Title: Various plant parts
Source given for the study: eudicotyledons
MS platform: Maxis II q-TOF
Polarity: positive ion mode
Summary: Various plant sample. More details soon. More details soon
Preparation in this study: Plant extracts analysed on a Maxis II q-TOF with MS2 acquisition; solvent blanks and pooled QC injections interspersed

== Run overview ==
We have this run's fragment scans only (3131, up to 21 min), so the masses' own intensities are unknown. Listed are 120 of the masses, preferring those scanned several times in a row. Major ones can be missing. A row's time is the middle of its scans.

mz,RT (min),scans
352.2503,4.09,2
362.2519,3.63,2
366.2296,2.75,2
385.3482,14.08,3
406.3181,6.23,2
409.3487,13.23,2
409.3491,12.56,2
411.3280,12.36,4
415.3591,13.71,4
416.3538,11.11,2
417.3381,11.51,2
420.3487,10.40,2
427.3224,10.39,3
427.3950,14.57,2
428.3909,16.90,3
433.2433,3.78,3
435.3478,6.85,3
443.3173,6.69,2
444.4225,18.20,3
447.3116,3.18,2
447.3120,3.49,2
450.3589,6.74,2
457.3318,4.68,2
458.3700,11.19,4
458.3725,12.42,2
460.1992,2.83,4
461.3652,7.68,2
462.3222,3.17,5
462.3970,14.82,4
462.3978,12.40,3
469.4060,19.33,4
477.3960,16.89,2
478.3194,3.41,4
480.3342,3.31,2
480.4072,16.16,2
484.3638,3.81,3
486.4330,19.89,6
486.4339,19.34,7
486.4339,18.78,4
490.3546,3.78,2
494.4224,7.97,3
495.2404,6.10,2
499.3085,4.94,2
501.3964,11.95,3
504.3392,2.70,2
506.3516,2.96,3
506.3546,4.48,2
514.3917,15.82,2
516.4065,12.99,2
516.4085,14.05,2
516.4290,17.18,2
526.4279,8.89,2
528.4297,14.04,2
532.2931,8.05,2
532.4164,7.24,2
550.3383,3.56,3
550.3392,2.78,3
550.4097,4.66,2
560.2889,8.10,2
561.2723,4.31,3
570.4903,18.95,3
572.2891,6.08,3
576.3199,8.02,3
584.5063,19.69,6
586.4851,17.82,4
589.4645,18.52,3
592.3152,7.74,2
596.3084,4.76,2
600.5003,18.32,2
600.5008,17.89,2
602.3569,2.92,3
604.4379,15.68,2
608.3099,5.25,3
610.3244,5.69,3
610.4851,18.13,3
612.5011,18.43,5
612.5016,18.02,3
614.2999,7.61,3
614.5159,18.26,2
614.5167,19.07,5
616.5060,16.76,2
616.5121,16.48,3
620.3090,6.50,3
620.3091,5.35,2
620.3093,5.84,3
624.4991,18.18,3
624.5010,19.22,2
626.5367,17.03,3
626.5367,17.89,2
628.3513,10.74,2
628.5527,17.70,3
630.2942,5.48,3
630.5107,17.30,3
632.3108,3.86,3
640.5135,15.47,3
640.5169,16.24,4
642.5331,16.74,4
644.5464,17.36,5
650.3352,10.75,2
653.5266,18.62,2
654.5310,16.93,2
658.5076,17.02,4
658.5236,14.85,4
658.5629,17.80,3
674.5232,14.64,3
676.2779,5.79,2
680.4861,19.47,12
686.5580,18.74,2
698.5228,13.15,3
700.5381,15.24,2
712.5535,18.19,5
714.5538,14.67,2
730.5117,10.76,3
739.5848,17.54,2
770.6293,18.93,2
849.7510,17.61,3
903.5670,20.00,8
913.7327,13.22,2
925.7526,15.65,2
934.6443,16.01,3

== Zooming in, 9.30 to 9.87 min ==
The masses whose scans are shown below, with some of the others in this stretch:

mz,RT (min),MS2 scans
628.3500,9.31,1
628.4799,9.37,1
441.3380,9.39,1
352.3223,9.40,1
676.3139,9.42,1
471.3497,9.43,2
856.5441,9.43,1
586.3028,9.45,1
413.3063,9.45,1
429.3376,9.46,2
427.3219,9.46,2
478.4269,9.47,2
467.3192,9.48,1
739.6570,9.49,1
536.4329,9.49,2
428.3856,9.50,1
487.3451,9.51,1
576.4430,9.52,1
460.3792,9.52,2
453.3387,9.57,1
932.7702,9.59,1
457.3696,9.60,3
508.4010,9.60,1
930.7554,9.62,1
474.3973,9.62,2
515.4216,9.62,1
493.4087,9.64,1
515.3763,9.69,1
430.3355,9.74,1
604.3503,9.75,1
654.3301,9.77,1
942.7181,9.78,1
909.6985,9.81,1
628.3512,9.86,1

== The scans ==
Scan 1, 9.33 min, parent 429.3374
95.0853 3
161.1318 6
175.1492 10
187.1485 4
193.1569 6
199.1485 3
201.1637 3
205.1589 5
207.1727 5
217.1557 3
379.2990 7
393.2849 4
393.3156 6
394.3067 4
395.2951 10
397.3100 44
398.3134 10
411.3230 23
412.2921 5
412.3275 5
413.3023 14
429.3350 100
The ion is C28H45O3+. This scan alone may not settle the call.
Assigned peaks:
  95.0853 C7H11+
  187.1485 C14H19+
  199.1485 C15H19+
  201.1637 C15H21+
  205.1589 C14H21O+
  379.2990 C27H39O+
  393.3156 C28H41O+ (loss of 2 H2O)
  395.2951 C27H39O2+
  397.3100 C27H41O2+ (loss of CH4O)
  429.3350 C28H45O3+ precursor

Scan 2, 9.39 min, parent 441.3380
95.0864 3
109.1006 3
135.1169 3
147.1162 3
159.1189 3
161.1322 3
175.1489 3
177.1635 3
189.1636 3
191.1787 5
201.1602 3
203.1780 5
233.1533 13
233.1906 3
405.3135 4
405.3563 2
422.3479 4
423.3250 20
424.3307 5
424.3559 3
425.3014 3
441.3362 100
Likely formula C29H44O3 ([M+H]+, ion C29H45O3+).
Assigned peaks:
  95.0864 C7H11+
  109.1006 C8H13+
  147.1162 C11H15+
  177.1635 C13H21+
  233.1533 C15H21O2+
  233.1906 C16H25O+
  405.3135 C29H41O+ (loss of 2 H2O)
  423.3250 C29H43O2+ (loss of H2O)
  441.3362 C29H45O3+ precursor

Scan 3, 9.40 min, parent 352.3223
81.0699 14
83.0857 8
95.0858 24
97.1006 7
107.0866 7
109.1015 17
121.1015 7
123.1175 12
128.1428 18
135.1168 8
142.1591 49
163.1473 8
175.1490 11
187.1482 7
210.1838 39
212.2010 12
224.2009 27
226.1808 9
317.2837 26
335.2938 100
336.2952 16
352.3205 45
The ion is C22H42NO2+.
Assigned peaks:
  81.0699 C6H9+
  83.0857 C6H11+
  95.0858 C7H11+
  97.1006 C7H13+
  109.1015 C8H13+
  128.1428 C8H18N+
  142.1591 C9H20N+
  187.1482 C14H19+
  212.2010 C13H26NO+ (loss of C9H16O)
  224.2009 C14H26NO+ (loss of C8H16O)
  226.1808 C13H24NO2+ (loss of C9H18)
  317.2837 C22H37O+ (loss of H2O + NH3)
  335.2938 C22H39O2+ (loss of NH3)
  352.3205 C22H42NO2+ precursor

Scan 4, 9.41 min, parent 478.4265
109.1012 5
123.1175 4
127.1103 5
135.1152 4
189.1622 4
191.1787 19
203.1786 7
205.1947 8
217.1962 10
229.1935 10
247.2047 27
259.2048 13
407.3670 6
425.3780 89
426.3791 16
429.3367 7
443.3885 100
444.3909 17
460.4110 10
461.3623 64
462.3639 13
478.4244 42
[M+NH4]+ of C30H52O3; a weak lead is Cabraleadiol, CC(C)(O)C1CCC(C)(C2CCC3(C)C2CCC2C4(C)CCC(O)C(C)(C)C4CCC23C)O1 or something close to it.
Assigned peaks:
  109.1012 C8H13+
  205.1947 C15H25+
  217.1962 C16H25+
  247.2047 C17H27O+
  259.2048 C18H27O+
  407.3670 C30H47+
  425.3780 C30H49O+ (loss of 2 H2O + NH3)
  443.3885 C30H51O2+ (loss of H2O + NH3)
  478.4244 C30H56NO3+ precursor
Structure candidates for C30H52O3 [M+NH4]+, most likely first:
  18% Cabraleadiol, CC(C)(O)C1CCC(C)(C2CCC3(C)C2CCC2C4(C)CCC(O)C(C)(C)C4CCC23C)O1
  4% C=C(CCC(O)C(C)(C)O)C1CCC2(C)C1CCC1C3(C)CCC(O)C(C)(C)C3CCC12C
  3% Protopanaxadiol, CC(C)=CCCC(C)(O)C1CCC2(C)C1C(O)CC1C3(C)CCC(O)C(C)(C)C3CCC12C
  75% not listed

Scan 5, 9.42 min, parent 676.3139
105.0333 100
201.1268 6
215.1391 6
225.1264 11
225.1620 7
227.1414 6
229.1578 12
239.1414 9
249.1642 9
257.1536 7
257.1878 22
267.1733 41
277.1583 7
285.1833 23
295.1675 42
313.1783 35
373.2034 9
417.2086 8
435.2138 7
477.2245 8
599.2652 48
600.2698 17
Likely formula C38H42O10 ([M+NH4]+, ion C38H46NO10+).
Assigned peaks:
  105.0333 C7H5O+
  201.1268 C14H17O+
  225.1264 C16H17O+
  229.1578 C16H21O+
  249.1642 C19H21+
  257.1536 C17H21O2+
  267.1733 C19H23O+
  277.1583 C20H21O+
  285.1833 C19H25O2+
  295.1675 C20H23O2+
  313.1783 C20H25O3+
  477.2245 C29H33O6+ (loss of C9H13NO4)
  599.2652 C36H39O8+ (loss of C2H7NO2)

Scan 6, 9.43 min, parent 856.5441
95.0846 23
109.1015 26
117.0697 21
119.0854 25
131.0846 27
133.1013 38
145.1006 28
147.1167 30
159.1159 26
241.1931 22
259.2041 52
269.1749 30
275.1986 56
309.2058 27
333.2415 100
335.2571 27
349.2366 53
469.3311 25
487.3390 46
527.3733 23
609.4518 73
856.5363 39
Small ions: 159.1159 C12H15+, 147.1167 C11H15+, 145.1006 C11H13+, 131.0846 C10H11+, 119.0854 C9H11+, 117.0697 C9H9+, 109.1015 C8H13+, 95.0846 C7H11+. Formula: undetermined. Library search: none.

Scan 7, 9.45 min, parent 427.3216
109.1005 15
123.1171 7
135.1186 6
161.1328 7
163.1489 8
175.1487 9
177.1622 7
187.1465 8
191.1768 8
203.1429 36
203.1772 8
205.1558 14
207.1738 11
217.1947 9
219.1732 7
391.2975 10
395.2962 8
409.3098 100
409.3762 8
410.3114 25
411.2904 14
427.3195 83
The ion is C28H43O3+.
Assigned peaks:
  109.1005 C8H13+
  203.1429 C14H19O+
  207.1738 C14H23O+
  217.1947 C16H25+
  219.1732 C15H23O+
  391.2975 C28H39O+ (loss of 2 H2O)
  395.2962 C27H39O2+ (loss of CH4O)
  409.3098 C28H41O2+ (loss of H2O)
  411.2904 C27H39O3+ (loss of CH4)
  427.3195 C28H43O3+ precursor

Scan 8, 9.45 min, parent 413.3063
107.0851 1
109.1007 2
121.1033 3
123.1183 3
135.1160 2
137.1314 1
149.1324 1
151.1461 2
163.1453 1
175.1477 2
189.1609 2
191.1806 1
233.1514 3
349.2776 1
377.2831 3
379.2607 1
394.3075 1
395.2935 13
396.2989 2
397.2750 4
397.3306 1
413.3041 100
The ion is C27H41O3+.
Assigned peaks:
  107.0851 C8H11+
  109.1007 C8H13+
  377.2831 C27H37O+ (loss of 2 H2O)
  395.2935 C27H39O2+ (loss of H2O)
  397.2750 C26H37O3+ (loss of CH4)
  413.3041 C27H41O3+ precursor

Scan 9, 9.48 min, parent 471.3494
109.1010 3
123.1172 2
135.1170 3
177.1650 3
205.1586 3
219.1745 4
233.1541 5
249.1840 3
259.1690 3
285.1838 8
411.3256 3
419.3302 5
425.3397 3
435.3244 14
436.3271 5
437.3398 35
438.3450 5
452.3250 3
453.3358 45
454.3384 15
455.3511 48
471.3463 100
The ion is C30H47O4+.

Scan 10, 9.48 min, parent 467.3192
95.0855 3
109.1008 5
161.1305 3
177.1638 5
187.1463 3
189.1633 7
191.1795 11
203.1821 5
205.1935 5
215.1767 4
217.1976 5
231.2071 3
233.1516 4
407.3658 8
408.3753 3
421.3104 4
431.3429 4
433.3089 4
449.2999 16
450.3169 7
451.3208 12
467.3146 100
Mass differences fit CH2O2 to 421.3104. Small ions: 109.1008 C8H13+, 95.0855 C7H11+. Formula: undetermined. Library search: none.

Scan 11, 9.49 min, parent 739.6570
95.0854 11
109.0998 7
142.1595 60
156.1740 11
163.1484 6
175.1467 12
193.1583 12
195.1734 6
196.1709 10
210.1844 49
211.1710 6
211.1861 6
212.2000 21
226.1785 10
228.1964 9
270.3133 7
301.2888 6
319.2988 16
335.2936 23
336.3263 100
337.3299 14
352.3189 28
Small ions: 156.1740 C10H22N+, 142.1595 C9H20N+, 95.0854 C7H11+. Formula: undetermined. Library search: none.

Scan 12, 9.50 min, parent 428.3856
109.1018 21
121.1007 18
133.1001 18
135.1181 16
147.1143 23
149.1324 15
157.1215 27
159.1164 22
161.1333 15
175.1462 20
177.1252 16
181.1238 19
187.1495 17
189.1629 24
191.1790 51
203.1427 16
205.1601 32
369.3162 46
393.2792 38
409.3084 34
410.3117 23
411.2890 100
Small ions: 159.1164 C12H15+, 109.1018 C8H13+. Formula: undetermined. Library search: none.

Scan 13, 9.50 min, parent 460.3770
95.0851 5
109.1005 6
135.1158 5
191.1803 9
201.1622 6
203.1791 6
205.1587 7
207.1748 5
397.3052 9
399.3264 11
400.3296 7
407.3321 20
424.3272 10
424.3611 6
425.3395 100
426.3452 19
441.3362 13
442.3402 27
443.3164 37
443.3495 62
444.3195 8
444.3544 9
Mass differences fit NH3 to 443.3495, H2O + NH3 to 425.3395. Small ions: 109.1005 C8H13+. Formula: undetermined. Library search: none.

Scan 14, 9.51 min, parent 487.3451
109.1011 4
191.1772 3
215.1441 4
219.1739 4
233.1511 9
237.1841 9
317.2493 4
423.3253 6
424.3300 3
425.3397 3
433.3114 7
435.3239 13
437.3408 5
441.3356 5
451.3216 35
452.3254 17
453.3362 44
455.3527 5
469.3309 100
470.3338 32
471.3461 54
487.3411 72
The ion is C30H47O5+.

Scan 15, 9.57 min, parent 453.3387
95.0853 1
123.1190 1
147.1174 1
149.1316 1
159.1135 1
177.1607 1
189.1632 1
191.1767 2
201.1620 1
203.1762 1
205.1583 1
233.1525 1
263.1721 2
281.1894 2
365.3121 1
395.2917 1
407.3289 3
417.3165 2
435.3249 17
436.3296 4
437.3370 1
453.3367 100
Likely formula C30H44O3 ([M+H]+, ion C30H45O3+). Likely class: Prenol lipids.
Assigned peaks:
  95.0853 C7H11+
  147.1174 C11H15+
  205.1583 C14H21O+
  233.1525 C15H21O2+
  281.1894 C20H25O+ (loss of C10H20O2)
  407.3289 C29H43O+ (loss of CH2O2)
  417.3165 C30H41O+ (loss of 2 H2O)
  435.3249 C30H43O2+ (loss of H2O)
  453.3367 C30H45O3+ precursor

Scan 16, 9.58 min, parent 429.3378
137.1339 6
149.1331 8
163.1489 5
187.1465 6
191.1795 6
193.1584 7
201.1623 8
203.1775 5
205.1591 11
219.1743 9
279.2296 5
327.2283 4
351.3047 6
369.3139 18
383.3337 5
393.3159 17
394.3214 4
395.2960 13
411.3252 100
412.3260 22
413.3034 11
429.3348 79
The ion is C28H45O3+.
Assigned peaks:
  193.1584 C13H21O+
  205.1591 C14H21O+
  219.1743 C15H23O+
  351.3047 C26H39+ (loss of C2H6O3)
  369.3139 C26H41O+ (loss of C2H4O2)
  393.3159 C28H41O+ (loss of 2 H2O)
  395.2960 C27H39O2+
  411.3252 C28H43O2+ (loss of H2O)
  413.3034 C27H41O3+ (loss of CH4)
  429.3348 C28H45O3+ precursor

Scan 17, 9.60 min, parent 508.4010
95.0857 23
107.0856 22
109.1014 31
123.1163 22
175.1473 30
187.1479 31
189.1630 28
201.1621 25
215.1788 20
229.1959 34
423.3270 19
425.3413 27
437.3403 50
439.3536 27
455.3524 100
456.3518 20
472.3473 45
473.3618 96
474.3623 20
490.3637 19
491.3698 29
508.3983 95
Ion formula probably C30H54NO5+.
Assigned peaks:
  95.0857 C7H11+
  107.0856 C8H11+
  109.1014 C8H13+
  187.1479 C14H19+
  215.1788 C16H23+
  229.1959 C17H25+
  423.3270 C29H43O2+
  425.3413 C29H45O2+
  437.3403 C30H45O2+
  455.3524 C30H47O3+ (loss of 2 H2O + NH3)
  473.3618 C30H49O4+ (loss of H2O + NH3)
  490.3637 C30H50O5+•
  508.3983 C30H54NO5+ precursor

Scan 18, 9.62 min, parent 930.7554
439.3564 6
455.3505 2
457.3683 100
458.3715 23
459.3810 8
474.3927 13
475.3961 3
Ion formula probably C60H100NO6+. This scan alone may not settle the call.
Assigned peaks:
  439.3564 C30H47O2+
  457.3683 C30H49O3+
  459.3810 C30H51O3+
  474.3927 C30H52NO3+

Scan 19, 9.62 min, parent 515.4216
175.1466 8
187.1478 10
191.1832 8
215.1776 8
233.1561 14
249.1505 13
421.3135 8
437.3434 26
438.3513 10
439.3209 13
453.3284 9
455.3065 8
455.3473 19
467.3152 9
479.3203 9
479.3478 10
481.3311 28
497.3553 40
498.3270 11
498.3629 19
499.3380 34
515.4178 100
Ion formula probably C32H55N2O3+. Another ion of the same compound would help confirm this.

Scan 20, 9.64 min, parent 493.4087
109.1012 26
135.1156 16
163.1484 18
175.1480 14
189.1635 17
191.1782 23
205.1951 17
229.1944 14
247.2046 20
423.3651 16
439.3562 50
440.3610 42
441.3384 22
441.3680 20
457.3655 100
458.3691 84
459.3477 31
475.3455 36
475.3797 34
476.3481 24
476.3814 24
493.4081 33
Ion formula probably C30H54NO4+. The selected precursor is its M+1 isotope peak.

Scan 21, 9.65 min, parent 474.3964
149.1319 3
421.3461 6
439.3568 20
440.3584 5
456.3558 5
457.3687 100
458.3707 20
The ion is C30H52NO3+.
Assigned peaks:
  421.3461 C30H45O+ (loss of 2 H2O + NH3)
  439.3568 C30H47O2+ (loss of H2O + NH3)
  457.3687 C30H49O3+ (loss of NH3)

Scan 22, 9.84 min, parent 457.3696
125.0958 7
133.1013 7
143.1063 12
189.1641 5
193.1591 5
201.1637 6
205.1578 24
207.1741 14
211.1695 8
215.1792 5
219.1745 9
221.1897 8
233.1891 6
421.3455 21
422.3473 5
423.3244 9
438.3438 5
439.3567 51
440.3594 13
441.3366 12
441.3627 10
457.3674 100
The ion is C30H49O3+.
Assigned peaks:
  125.0958 C8H13O+
  143.1063 C8H15O2+
  193.1591 C13H21O+
  201.1637 C15H21+
  205.1578 C14H21O+
  207.1741 C14H23O+
  211.1695 C13H23O2+
  215.1792 C16H23+
  219.1745 C15H23O+
  221.1897 C15H25O+
  233.1891 C16H25O+
  421.3455 C30H45O+ (loss of 2 H2O)
  423.3244 C29H43O2+
  439.3567 C30H47O2+ (loss of H2O)
  441.3366 C29H45O3+ (loss of CH4)
  457.3674 C30H49O3+ precursor

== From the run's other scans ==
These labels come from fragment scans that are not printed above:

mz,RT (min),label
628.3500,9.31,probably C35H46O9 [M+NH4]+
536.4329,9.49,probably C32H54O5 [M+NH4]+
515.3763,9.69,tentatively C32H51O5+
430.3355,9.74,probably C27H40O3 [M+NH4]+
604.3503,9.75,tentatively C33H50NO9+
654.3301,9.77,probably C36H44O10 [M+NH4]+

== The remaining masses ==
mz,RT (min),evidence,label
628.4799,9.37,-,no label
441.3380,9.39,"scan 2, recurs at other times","probably C29H44O3 [M+H]+ (perhaps background, or a peak's tail)"
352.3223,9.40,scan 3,C22H42NO2+
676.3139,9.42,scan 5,probably C38H42O10 [M+NH4]+
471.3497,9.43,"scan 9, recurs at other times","probably C30H47O4+ (perhaps background, or a peak's tail)"
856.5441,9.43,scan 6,no label
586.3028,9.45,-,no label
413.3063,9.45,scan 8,C27H41O3+
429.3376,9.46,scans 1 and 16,probably C28H45O3+
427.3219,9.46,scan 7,C28H43O3+
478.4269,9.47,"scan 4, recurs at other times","tentatively Cabraleadiol or an isomer, C30H52O3 [M+NH4]+ (perhaps background, or a peak's tail)"
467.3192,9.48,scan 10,no label
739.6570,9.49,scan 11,no label
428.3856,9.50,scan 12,no label
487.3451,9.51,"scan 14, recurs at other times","probably C30H47O5+ (perhaps background, or a peak's tail)"
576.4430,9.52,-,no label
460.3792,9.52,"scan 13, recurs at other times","no label (perhaps background, or a peak's tail)"
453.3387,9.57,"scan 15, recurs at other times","probably C30H44O3 [M+H]+ (perhaps background, or a peak's tail)"
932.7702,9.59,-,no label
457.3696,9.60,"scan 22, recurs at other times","C30H49O3+ (perhaps background, or a peak's tail)"
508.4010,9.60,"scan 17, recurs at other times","tentatively C30H54NO5+ (perhaps background, or a peak's tail)"
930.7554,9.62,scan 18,tentatively C60H100NO6+
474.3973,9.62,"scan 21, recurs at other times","C30H52NO3+ (perhaps background, or a peak's tail)"
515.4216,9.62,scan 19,tentatively C32H55N2O3+
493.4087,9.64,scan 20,perhaps an isotope peak of C30H54NO4+
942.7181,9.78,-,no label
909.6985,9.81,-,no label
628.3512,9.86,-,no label